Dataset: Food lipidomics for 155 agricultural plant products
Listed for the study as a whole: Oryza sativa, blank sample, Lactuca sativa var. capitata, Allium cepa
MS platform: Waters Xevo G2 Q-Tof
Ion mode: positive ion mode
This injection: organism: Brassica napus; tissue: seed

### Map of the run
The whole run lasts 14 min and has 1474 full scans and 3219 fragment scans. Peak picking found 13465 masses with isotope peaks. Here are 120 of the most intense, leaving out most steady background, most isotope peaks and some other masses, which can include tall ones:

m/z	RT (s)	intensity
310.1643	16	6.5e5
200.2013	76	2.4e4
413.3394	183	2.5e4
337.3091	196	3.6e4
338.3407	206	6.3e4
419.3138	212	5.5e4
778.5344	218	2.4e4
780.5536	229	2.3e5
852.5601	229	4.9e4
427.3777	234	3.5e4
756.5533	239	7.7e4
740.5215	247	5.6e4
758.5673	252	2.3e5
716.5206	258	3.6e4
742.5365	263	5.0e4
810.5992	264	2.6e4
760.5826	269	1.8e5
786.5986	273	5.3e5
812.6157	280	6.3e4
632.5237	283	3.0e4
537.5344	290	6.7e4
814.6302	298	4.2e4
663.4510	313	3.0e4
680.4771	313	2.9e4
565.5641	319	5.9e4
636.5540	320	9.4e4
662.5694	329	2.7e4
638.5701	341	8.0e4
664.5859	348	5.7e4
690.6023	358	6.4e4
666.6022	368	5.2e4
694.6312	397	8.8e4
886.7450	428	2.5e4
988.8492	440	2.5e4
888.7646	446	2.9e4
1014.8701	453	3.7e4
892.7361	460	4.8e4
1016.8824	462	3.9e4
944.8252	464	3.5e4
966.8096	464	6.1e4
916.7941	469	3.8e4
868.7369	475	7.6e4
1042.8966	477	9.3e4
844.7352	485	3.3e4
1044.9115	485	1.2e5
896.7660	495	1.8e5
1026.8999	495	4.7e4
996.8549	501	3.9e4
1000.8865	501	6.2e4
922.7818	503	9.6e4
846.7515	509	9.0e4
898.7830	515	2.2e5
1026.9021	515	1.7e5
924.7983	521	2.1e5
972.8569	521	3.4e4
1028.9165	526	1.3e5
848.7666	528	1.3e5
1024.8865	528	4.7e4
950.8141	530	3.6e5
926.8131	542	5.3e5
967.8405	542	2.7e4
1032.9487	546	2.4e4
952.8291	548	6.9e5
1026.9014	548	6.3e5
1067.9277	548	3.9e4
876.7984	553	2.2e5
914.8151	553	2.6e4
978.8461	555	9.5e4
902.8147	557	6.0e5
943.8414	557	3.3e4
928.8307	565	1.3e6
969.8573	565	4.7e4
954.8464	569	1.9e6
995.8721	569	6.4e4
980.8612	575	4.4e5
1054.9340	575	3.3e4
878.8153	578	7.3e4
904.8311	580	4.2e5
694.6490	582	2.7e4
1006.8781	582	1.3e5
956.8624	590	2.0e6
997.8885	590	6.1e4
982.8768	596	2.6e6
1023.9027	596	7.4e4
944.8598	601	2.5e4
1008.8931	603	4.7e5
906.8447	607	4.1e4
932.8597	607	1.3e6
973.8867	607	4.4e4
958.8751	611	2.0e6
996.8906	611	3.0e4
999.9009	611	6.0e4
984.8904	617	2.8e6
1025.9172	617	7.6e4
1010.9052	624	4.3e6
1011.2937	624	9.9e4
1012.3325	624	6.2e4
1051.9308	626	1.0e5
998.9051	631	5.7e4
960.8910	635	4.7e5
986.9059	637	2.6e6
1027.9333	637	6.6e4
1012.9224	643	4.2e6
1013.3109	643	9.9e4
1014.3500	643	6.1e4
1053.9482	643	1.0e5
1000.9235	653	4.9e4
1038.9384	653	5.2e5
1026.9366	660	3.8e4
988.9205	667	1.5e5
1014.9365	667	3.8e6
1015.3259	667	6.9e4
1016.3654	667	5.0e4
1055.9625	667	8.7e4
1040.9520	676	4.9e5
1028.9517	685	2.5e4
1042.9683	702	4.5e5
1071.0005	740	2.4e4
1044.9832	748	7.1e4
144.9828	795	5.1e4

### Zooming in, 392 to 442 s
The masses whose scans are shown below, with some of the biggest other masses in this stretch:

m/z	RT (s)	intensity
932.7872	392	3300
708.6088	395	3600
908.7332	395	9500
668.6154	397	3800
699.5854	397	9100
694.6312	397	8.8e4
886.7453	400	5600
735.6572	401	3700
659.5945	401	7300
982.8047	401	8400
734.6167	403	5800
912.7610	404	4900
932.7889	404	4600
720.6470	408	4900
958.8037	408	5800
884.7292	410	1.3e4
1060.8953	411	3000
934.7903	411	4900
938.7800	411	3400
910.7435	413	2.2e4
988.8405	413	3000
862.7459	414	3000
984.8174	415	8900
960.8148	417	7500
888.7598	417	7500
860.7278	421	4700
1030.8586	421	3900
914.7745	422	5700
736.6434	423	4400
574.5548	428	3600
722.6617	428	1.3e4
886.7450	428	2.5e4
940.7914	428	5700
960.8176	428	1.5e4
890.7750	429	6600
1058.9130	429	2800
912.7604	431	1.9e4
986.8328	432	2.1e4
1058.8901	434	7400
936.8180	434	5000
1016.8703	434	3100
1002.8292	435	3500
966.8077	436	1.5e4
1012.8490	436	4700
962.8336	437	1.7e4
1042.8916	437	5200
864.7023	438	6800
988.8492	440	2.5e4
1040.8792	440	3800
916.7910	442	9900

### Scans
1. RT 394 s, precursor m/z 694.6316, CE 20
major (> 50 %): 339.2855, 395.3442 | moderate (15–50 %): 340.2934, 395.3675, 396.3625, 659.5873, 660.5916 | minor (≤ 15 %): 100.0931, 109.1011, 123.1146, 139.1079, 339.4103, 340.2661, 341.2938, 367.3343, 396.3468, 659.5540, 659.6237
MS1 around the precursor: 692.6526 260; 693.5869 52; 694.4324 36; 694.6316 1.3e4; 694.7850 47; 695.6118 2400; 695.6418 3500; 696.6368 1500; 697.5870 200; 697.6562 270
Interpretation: Ion formula C43H84NO5+; adduct and structure open. This scan alone may not settle the call. Some main peaks are unassigned, so the spectrum may be mixed.

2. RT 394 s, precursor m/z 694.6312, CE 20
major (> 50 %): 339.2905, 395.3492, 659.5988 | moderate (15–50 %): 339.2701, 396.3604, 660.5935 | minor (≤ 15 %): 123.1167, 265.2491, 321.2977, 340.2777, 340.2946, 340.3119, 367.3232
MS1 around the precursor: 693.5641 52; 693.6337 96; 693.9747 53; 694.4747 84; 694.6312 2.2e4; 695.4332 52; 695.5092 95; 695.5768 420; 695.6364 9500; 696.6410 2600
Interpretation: Lipid: DG 18:1_22:1 (C43H80O5, [M+NH4]+).
Peaks:
- 660.5935: C42H78NO4+
- 659.5988: C43H79O4+ (loss of H2O + NH3)
- 339.2905: C21H39O3+
- 339.2701: C24H35O+
- 123.1167: C9H15+

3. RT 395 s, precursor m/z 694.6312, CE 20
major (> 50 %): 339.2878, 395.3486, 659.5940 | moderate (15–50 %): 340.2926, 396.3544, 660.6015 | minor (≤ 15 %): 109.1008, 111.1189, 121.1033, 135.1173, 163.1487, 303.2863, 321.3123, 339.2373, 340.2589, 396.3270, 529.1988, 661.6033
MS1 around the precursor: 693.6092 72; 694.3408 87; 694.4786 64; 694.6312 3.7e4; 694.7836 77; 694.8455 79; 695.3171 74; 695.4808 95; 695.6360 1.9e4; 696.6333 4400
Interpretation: Lipid: DG 18:1_22:1 (C43H80O5, [M+NH4]+). Double-bond positions are not determined.
Peaks:
- 660.6015: C43H80O4+•
- 659.5940: C43H79O4+ (loss of H2O + NH3)
- 339.2878: C21H39O3+
- 163.1487: C12H19+
- 135.1173: C10H15+
- 109.1008: C8H13+

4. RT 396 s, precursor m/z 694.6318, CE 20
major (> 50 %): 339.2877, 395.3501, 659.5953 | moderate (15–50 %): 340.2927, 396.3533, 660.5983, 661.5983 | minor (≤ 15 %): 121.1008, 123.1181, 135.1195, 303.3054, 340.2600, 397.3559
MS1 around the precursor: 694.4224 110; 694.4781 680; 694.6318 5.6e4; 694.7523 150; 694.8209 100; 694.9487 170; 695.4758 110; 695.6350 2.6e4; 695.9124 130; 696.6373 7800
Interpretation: diacylglycerol; DG 18:1_22:1; C43H80O5; [M+NH4]+. Chain lengths come from the fragments; sn-positions and double-bond positions are open.
Peaks:
- 659.5953: C43H79O4+ (loss of H2O + NH3)
- 395.3501: C25H47O3+
- 339.2877: C21H39O3+
- 303.3054: C22H39+
- 121.1008: C9H13+

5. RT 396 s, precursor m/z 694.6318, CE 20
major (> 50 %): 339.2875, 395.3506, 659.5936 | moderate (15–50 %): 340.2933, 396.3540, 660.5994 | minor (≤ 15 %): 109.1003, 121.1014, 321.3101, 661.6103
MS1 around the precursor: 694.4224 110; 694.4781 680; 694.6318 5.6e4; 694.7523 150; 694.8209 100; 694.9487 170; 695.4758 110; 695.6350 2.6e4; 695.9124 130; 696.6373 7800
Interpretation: The fragments point to diacylglycerol: DG 18:1_22:1, C43H80O5, [M+NH4]+. Double-bond positions are not determined.
Peaks:
- 659.5936: C43H79O4+ (loss of H2O + NH3)
- 395.3506: C25H47O3+
- 339.2875: C21H39O3+
- 121.1014: C9H13+
- 109.1003: C8H13+

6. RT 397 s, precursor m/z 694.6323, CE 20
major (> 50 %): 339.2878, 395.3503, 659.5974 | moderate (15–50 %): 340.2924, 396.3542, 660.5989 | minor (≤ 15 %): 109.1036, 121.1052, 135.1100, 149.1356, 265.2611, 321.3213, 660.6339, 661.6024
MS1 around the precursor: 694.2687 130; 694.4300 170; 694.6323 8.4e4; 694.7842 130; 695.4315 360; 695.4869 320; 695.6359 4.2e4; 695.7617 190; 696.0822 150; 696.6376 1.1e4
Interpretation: diacylglycerol; DG 18:1_22:1; C43H80O5; [M+NH4]+.
Peaks:
- 659.5974: C43H79O4+ (loss of H2O + NH3)
- 395.3503: C25H47O3+
- 339.2878: C21H39O3+

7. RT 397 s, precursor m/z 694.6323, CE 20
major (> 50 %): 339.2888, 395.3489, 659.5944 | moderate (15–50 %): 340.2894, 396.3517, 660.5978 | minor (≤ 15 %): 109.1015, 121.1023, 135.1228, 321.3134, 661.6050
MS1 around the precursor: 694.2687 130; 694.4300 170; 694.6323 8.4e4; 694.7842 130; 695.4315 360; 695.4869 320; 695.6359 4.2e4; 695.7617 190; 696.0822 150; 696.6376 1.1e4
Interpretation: Fragments are those of a diacylglycerol. Mass fits DG 18:1_22:1, C43H80O5, as [M+NH4]+.
Peaks:
- 659.5944: C43H79O4+ (loss of H2O + NH3)
- 339.2888: C21H39O3+
- 321.3134: C22H41O+
- 109.1015: C8H13+

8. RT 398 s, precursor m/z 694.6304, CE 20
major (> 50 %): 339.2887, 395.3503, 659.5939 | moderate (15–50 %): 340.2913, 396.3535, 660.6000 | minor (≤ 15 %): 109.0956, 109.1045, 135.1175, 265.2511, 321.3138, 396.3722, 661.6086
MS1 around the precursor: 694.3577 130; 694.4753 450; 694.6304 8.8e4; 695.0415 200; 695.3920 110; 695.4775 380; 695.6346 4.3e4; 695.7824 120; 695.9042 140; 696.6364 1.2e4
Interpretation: DG 18:1_22:1, C43H80O5, [M+NH4]+; diacylglycerol by its class-specific fragments.
Peaks:
- 659.5939: C43H79O4+ (loss of H2O + NH3)
- 395.3503: C25H47O3+
- 339.2887: C21H39O3+
- 321.3138: C22H41O+
- 265.2511: C18H33O+
- 135.1175: C10H15+

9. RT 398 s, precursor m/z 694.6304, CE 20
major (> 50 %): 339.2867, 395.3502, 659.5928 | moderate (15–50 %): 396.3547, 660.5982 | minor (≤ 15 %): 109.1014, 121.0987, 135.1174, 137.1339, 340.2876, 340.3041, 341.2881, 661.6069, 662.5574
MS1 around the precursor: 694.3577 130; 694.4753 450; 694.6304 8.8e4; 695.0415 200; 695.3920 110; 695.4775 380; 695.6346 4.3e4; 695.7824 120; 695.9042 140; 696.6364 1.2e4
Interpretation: The fragments point to diacylglycerol: DG 18:1_22:1, C43H80O5, [M+NH4]+.
Peaks:
- 395.3502: C25H47O3+
- 135.1174: C10H15+
- 109.1014: C8H13+

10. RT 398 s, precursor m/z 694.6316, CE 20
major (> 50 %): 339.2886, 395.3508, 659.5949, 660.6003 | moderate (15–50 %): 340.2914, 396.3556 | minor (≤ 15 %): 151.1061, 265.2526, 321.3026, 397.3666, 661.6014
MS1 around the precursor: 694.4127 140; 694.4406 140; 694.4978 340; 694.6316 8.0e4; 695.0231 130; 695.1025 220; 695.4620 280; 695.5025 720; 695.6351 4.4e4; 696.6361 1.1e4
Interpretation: diacylglycerol; DG 18:1_22:1; C43H80O5; [M+NH4]+. Double-bond positions are not determined.
Peaks:
- 659.5949: C43H79O4+ (loss of H2O + NH3)
- 397.3666: C25H49O3+
- 395.3508: C25H47O3+
- 339.2886: C21H39O3+
- 265.2526: C18H33O+

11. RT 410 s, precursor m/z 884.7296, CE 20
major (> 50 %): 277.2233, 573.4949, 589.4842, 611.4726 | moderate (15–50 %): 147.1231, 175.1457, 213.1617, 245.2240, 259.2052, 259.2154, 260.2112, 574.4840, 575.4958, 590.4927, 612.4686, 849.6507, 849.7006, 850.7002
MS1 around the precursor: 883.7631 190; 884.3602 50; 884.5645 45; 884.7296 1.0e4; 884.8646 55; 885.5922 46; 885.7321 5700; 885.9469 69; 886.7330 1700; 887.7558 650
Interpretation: Ion formula C55H98NO7+; adduct and structure open. (p = 0.99). Class: Glycerolipids.
Peaks:
- 850.7002: C55H94O6+•
- 849.7006: C55H93O6+ (loss of H2O + NH3)
- 611.4726: C35H65NO7+•
- 590.4927: C37H66O5+•
- 589.4842: C37H65O5+
- 574.4840: C36H64NO4+
- 259.2052: C18H27O+

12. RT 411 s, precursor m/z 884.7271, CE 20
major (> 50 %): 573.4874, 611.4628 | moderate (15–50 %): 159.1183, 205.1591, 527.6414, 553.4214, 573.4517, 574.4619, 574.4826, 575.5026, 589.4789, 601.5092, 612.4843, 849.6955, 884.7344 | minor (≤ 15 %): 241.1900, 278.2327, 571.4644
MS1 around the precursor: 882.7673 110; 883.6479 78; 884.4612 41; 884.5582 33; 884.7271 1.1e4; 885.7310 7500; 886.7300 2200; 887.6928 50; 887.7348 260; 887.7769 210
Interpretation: Ion formula probably C55H98NO7+. (p = 0.61).
Peaks:
- 884.7344: C55H98NO7+ precursor
- 849.6955: C55H93O6+ (loss of H2O + NH3)
- 612.4843: C35H66NO7+
- 601.5092: C38H67NO4+•
- 575.5026: C37H67O4+
- 574.4826: C36H64NO4+
- 574.4619: C36H62O5+•
- 573.4874: C37H65O4+
- 573.4517: C36H61O5+
- 278.2327: C14H32NO4+
- 205.1591: C14H21O+

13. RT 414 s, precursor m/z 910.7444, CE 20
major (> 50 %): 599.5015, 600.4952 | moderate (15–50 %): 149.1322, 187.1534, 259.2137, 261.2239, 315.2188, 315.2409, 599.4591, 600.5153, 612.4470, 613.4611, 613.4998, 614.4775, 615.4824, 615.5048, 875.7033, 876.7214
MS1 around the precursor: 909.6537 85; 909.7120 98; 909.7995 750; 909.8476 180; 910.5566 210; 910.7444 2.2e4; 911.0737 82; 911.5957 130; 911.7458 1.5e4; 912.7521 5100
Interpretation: Ion formula C57H100NO7+; adduct and structure open. (p = 0.93). Class: Glycerolipids. This scan alone may not settle the call.
Peaks:
- 876.7214: C57H96O6+•
- 615.4824: C38H65NO5+•
- 614.4775: C38H64NO5+
- 599.5015: C39H67O4+
- 315.2188: C20H29NO2+•
- 149.1322: C11H17+

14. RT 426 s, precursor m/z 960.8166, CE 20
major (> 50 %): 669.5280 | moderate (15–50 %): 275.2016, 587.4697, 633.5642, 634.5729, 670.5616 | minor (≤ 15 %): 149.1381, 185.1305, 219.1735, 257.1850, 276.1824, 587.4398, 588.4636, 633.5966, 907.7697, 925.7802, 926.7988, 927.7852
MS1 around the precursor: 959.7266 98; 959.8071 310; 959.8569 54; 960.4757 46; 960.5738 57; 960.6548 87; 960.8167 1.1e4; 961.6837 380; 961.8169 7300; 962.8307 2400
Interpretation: C59H106O8, seen as [M+NH4]+: TG 56:4;O2. Compound class: triacylglycerol.
Peaks:
- 926.7988: C59H106O7+•
- 925.7802: C59H105O7+ (loss of H2O + NH3)
- 907.7697: C59H103O6+ (loss of 2 H2O + NH3)
- 670.5616: C39H76NO7+
- 669.5280: C39H73O8+
- 633.5642: C37H77O7+
- 588.4636: C36H62NO5+
- 587.4697: C37H63O5+
- 275.2016: C18H27O2+
- 219.1735: C15H23O+

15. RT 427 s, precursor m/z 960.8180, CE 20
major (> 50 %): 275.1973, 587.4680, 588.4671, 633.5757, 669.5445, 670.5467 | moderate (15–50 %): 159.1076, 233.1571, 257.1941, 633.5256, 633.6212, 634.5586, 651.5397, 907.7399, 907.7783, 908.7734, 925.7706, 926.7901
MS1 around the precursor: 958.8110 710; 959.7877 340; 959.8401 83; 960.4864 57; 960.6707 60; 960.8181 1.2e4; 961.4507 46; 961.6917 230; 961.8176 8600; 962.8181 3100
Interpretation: Ion formula C59H110NO8+; adduct and structure open. This scan alone may not settle the call.

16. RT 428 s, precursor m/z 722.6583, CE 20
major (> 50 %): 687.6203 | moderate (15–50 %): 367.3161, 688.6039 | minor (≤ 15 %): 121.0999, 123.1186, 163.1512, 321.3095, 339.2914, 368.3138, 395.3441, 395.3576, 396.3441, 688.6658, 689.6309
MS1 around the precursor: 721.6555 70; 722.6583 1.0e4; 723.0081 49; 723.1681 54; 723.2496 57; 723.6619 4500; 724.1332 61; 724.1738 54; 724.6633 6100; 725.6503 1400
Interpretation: Ion formula C45H88NO5+; adduct and structure open. This scan alone may not settle the call.

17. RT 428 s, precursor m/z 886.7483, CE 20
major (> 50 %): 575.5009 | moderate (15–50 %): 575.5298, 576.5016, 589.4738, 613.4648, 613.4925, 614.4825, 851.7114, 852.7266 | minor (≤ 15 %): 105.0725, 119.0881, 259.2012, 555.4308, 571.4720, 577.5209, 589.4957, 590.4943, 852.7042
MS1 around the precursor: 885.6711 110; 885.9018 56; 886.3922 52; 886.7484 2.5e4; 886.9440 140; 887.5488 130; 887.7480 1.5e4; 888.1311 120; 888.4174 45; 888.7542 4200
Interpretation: Ion formula probably C55H100NO7+. (p = 0.82). Class: Glycerolipids.
Peaks:
- 852.7042: C54H94NO6+
- 851.7114: C55H95O6+ (loss of H2O + NH3)
- 589.4738: C36H63NO5+•
- 577.5209: C37H69O4+
- 575.5298: C37H69NO3+•
- 575.5009: C37H67O4+
- 571.4720: C37H63O4+

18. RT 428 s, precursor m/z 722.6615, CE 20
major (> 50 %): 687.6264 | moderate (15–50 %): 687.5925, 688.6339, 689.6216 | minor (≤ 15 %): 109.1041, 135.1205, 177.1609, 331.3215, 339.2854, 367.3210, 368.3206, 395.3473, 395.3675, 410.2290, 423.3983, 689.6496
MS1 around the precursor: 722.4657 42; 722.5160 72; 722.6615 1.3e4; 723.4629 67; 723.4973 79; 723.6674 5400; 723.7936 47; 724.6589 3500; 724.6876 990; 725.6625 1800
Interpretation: Likely formula C45H84O5 ([M+NH4]+, ion C45H88NO5+). (p = 0.94).
Peaks:
- 688.6339: C45H84O4+•
- 687.6264: C45H83O4+ (loss of H2O + NH3)
- 395.3675: C29H47+
- 367.3210: C23H43O3+
- 331.3215: C20H43O3+

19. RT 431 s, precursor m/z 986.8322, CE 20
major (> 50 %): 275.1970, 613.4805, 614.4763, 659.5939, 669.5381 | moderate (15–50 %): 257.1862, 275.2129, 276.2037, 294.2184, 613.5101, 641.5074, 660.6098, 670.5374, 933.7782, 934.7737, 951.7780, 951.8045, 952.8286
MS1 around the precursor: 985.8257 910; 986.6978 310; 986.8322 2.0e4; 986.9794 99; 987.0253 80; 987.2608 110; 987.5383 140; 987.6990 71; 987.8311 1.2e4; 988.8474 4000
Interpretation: Ion formula C61H112NO8+; adduct and structure open. This scan alone may not settle the call. (p = 0.96).
Peaks:
- 951.8045: C61H107O7+ (loss of H2O + NH3)
- 660.6098: C39H82NO6+
- 659.5939: C43H79O4+
- 614.4763: C38H64NO5+
- 613.5101: C39H67NO4+•
- 613.4805: C39H65O5+
- 294.2184: C18H30O3+•

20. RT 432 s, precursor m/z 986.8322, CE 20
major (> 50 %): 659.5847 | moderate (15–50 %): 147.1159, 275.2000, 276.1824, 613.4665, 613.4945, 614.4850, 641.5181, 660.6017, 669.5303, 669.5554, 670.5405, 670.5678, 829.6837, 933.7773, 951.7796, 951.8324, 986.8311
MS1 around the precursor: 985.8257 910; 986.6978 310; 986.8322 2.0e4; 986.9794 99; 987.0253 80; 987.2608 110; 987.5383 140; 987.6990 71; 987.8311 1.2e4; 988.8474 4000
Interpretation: Ion formula C61H112NO8+; adduct and structure open. (p = 0.98).
Peaks:
- 986.8311: C61H112NO8+ precursor
- 829.6837: C51H91NO7+•
- 670.5405: C42H72NO5+
- 669.5303: C39H73O8+
- 660.6017: C43H80O4+•
- 613.4665: C35H65O8+
- 275.2000: C18H27O2+
- 147.1159: C11H15+

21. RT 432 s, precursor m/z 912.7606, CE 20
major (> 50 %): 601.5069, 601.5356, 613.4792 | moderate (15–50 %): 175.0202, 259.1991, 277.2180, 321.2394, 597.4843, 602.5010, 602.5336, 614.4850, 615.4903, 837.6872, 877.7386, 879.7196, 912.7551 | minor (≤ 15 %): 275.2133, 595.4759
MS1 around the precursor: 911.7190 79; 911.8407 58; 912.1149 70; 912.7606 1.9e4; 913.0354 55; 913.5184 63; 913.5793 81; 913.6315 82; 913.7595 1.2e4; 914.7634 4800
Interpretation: Ion formula C57H102NO7+; adduct and structure open. This scan alone may not settle the call.

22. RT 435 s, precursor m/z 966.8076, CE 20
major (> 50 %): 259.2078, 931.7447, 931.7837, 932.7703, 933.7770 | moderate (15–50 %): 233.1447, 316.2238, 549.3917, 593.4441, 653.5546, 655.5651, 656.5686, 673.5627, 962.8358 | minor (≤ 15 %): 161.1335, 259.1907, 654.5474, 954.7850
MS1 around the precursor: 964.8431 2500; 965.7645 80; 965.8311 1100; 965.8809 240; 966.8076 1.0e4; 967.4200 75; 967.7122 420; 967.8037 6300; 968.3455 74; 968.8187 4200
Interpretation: Ion formula probably C61H108NO7+. This scan alone may not settle the call.

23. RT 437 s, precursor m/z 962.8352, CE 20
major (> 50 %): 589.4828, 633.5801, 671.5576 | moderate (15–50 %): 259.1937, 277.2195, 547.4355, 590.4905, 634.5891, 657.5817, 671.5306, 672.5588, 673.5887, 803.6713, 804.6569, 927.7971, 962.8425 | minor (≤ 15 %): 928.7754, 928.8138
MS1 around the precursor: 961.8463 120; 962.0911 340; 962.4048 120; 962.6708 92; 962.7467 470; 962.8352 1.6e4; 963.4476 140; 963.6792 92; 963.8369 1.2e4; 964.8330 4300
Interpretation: Ion formula C59H112NO8+; adduct and structure open. (p = 0.98). Class: Fatty Acyls.
Peaks:
- 962.8425: C59H112NO8+ precursor
- 928.8138: C59H108O7+•
- 927.7971: C59H107O7+ (loss of H2O + NH3)
- 803.6713: C50H91O7+
- 657.5817: C43H77O4+
- 633.5801: C41H77O4+
- 590.4905: C37H66O5+•
- 589.4828: C37H65O5+
- 547.4355: C34H59O5+
- 259.1937: C17H25NO+•

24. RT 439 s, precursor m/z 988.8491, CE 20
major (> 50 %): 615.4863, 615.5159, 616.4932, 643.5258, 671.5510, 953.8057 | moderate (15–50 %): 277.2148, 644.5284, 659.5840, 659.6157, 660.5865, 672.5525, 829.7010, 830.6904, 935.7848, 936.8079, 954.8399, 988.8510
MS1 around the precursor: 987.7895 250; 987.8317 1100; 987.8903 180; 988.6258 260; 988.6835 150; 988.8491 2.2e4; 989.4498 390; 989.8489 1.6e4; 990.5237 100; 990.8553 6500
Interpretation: Ion formula probably C61H114NO8+. This scan alone may not settle the call. (p = 0.75).
Peaks:
- 988.8510: C61H114NO8+ precursor
- 830.6904: C51H92NO7+
- 671.5510: C42H73NO5+•
- 659.6157: C40H83O6+
- 659.5840: C39H79O7+
- 643.5258: C41H71O5+
- 616.4932: C38H66NO5+
- 615.5159: C36H71O7+
- 277.2148: C18H29O2+

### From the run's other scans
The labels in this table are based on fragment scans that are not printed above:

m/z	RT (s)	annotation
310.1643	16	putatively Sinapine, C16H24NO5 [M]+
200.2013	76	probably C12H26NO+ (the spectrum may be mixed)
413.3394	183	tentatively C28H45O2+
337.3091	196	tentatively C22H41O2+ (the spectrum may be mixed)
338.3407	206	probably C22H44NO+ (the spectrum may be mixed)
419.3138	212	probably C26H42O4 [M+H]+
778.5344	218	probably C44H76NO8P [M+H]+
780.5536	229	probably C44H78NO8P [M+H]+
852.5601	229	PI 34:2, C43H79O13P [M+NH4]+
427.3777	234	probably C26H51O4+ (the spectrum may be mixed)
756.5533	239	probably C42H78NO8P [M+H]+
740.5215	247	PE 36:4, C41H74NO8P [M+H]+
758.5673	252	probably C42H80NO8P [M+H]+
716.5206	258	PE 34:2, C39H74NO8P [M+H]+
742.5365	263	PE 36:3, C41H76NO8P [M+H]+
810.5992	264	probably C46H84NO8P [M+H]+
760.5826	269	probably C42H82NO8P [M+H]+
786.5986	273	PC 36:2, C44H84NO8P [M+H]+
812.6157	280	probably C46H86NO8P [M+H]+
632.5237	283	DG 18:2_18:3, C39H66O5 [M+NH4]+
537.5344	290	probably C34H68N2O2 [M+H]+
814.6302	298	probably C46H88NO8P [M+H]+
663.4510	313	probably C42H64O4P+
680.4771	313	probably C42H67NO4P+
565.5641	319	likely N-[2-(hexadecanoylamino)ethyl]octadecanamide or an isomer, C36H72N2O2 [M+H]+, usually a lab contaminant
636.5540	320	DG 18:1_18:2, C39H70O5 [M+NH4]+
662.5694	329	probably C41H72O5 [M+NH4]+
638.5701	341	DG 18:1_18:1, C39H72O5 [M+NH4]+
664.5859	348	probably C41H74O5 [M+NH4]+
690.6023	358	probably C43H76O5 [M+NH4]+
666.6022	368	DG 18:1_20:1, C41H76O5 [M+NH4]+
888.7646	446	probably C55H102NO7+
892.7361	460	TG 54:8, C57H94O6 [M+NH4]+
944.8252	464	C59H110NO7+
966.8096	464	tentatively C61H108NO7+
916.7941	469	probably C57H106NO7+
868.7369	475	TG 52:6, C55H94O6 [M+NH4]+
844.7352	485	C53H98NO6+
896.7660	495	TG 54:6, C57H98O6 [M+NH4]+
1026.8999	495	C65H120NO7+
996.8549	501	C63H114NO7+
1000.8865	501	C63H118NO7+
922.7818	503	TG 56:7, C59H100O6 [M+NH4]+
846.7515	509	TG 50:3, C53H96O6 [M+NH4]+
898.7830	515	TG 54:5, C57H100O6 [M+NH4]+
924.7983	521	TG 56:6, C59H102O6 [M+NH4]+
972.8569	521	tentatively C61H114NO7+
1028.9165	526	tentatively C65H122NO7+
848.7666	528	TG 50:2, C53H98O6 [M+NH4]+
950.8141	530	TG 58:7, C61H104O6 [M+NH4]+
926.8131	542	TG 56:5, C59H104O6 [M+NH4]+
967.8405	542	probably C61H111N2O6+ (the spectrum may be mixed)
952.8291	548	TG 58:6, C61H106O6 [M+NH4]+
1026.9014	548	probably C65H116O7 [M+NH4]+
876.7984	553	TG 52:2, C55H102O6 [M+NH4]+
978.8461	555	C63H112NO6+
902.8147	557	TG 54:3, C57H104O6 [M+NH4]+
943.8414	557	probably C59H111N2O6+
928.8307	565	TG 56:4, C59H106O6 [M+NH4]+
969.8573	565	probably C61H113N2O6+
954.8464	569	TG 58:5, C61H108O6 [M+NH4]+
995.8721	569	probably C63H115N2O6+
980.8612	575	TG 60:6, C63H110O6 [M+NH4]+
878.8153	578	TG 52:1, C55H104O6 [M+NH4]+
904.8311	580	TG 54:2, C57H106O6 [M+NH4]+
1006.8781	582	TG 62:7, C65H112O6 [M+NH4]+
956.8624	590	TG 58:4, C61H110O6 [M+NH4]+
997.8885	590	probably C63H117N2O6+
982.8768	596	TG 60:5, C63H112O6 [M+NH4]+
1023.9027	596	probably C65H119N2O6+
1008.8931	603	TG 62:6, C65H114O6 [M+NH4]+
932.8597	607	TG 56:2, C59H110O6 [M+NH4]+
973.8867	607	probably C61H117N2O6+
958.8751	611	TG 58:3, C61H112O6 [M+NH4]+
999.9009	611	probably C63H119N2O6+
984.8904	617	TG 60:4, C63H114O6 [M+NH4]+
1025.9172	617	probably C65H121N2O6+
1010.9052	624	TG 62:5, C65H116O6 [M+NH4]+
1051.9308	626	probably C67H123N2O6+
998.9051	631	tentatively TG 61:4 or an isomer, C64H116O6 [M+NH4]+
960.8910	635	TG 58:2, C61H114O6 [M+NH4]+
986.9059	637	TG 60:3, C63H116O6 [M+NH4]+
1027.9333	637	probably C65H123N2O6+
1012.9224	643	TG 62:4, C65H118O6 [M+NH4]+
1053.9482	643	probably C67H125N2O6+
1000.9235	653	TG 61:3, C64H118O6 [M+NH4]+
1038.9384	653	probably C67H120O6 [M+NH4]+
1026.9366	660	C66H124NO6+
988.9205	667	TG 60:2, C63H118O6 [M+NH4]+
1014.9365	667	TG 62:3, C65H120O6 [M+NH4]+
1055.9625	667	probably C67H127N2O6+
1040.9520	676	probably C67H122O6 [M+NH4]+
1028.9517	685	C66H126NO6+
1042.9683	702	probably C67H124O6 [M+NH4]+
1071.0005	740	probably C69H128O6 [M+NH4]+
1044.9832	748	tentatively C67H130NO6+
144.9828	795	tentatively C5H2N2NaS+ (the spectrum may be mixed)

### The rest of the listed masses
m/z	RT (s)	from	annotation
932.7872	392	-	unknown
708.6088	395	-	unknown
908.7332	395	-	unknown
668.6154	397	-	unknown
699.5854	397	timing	probably [M+Na]+ of the molecule that gives 694.6312 (DG 18:1_22:1)
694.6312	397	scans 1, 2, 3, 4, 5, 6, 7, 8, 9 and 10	DG 18:1_22:1, C43H80O5 [M+NH4]+
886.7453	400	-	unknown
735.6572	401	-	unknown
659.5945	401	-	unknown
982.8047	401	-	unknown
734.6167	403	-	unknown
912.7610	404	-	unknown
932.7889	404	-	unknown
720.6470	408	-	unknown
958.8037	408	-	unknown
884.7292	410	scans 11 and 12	C55H98NO7+
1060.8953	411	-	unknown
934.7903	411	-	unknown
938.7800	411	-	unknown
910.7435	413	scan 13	probably C57H100NO7+
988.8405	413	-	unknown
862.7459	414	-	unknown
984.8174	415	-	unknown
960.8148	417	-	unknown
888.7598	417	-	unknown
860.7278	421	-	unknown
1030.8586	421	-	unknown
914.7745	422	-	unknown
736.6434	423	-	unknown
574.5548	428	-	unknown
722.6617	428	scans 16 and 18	probably C45H84O5 [M+NH4]+
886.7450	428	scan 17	tentatively C55H100NO7+
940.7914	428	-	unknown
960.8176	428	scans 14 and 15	putatively TG 56:4;O2, C59H106O8 [M+NH4]+
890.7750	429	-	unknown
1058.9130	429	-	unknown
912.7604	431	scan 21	probably C57H102NO7+
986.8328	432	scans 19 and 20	probably C61H112NO8+
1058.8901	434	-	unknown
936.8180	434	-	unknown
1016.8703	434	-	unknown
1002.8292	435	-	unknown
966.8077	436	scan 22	tentatively C61H108NO7+
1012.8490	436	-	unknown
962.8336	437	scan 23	C59H112NO8+
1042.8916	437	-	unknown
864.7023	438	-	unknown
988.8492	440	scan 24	tentatively C61H114NO8+
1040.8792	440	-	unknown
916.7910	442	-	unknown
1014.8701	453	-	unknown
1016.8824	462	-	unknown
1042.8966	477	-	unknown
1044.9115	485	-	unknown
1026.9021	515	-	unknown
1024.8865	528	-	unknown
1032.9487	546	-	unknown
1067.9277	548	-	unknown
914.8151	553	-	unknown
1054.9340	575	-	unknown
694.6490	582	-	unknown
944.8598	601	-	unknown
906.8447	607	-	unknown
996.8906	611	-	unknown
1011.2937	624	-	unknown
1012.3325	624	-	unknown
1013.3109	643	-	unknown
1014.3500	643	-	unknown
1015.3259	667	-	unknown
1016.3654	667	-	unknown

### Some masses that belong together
- At 397 s, 2 masses probably come from one molecule, DG 18:1_22:1 (C43H80O5): 694.6312 [M+NH4]+ and 699.5854 [M+Na]+.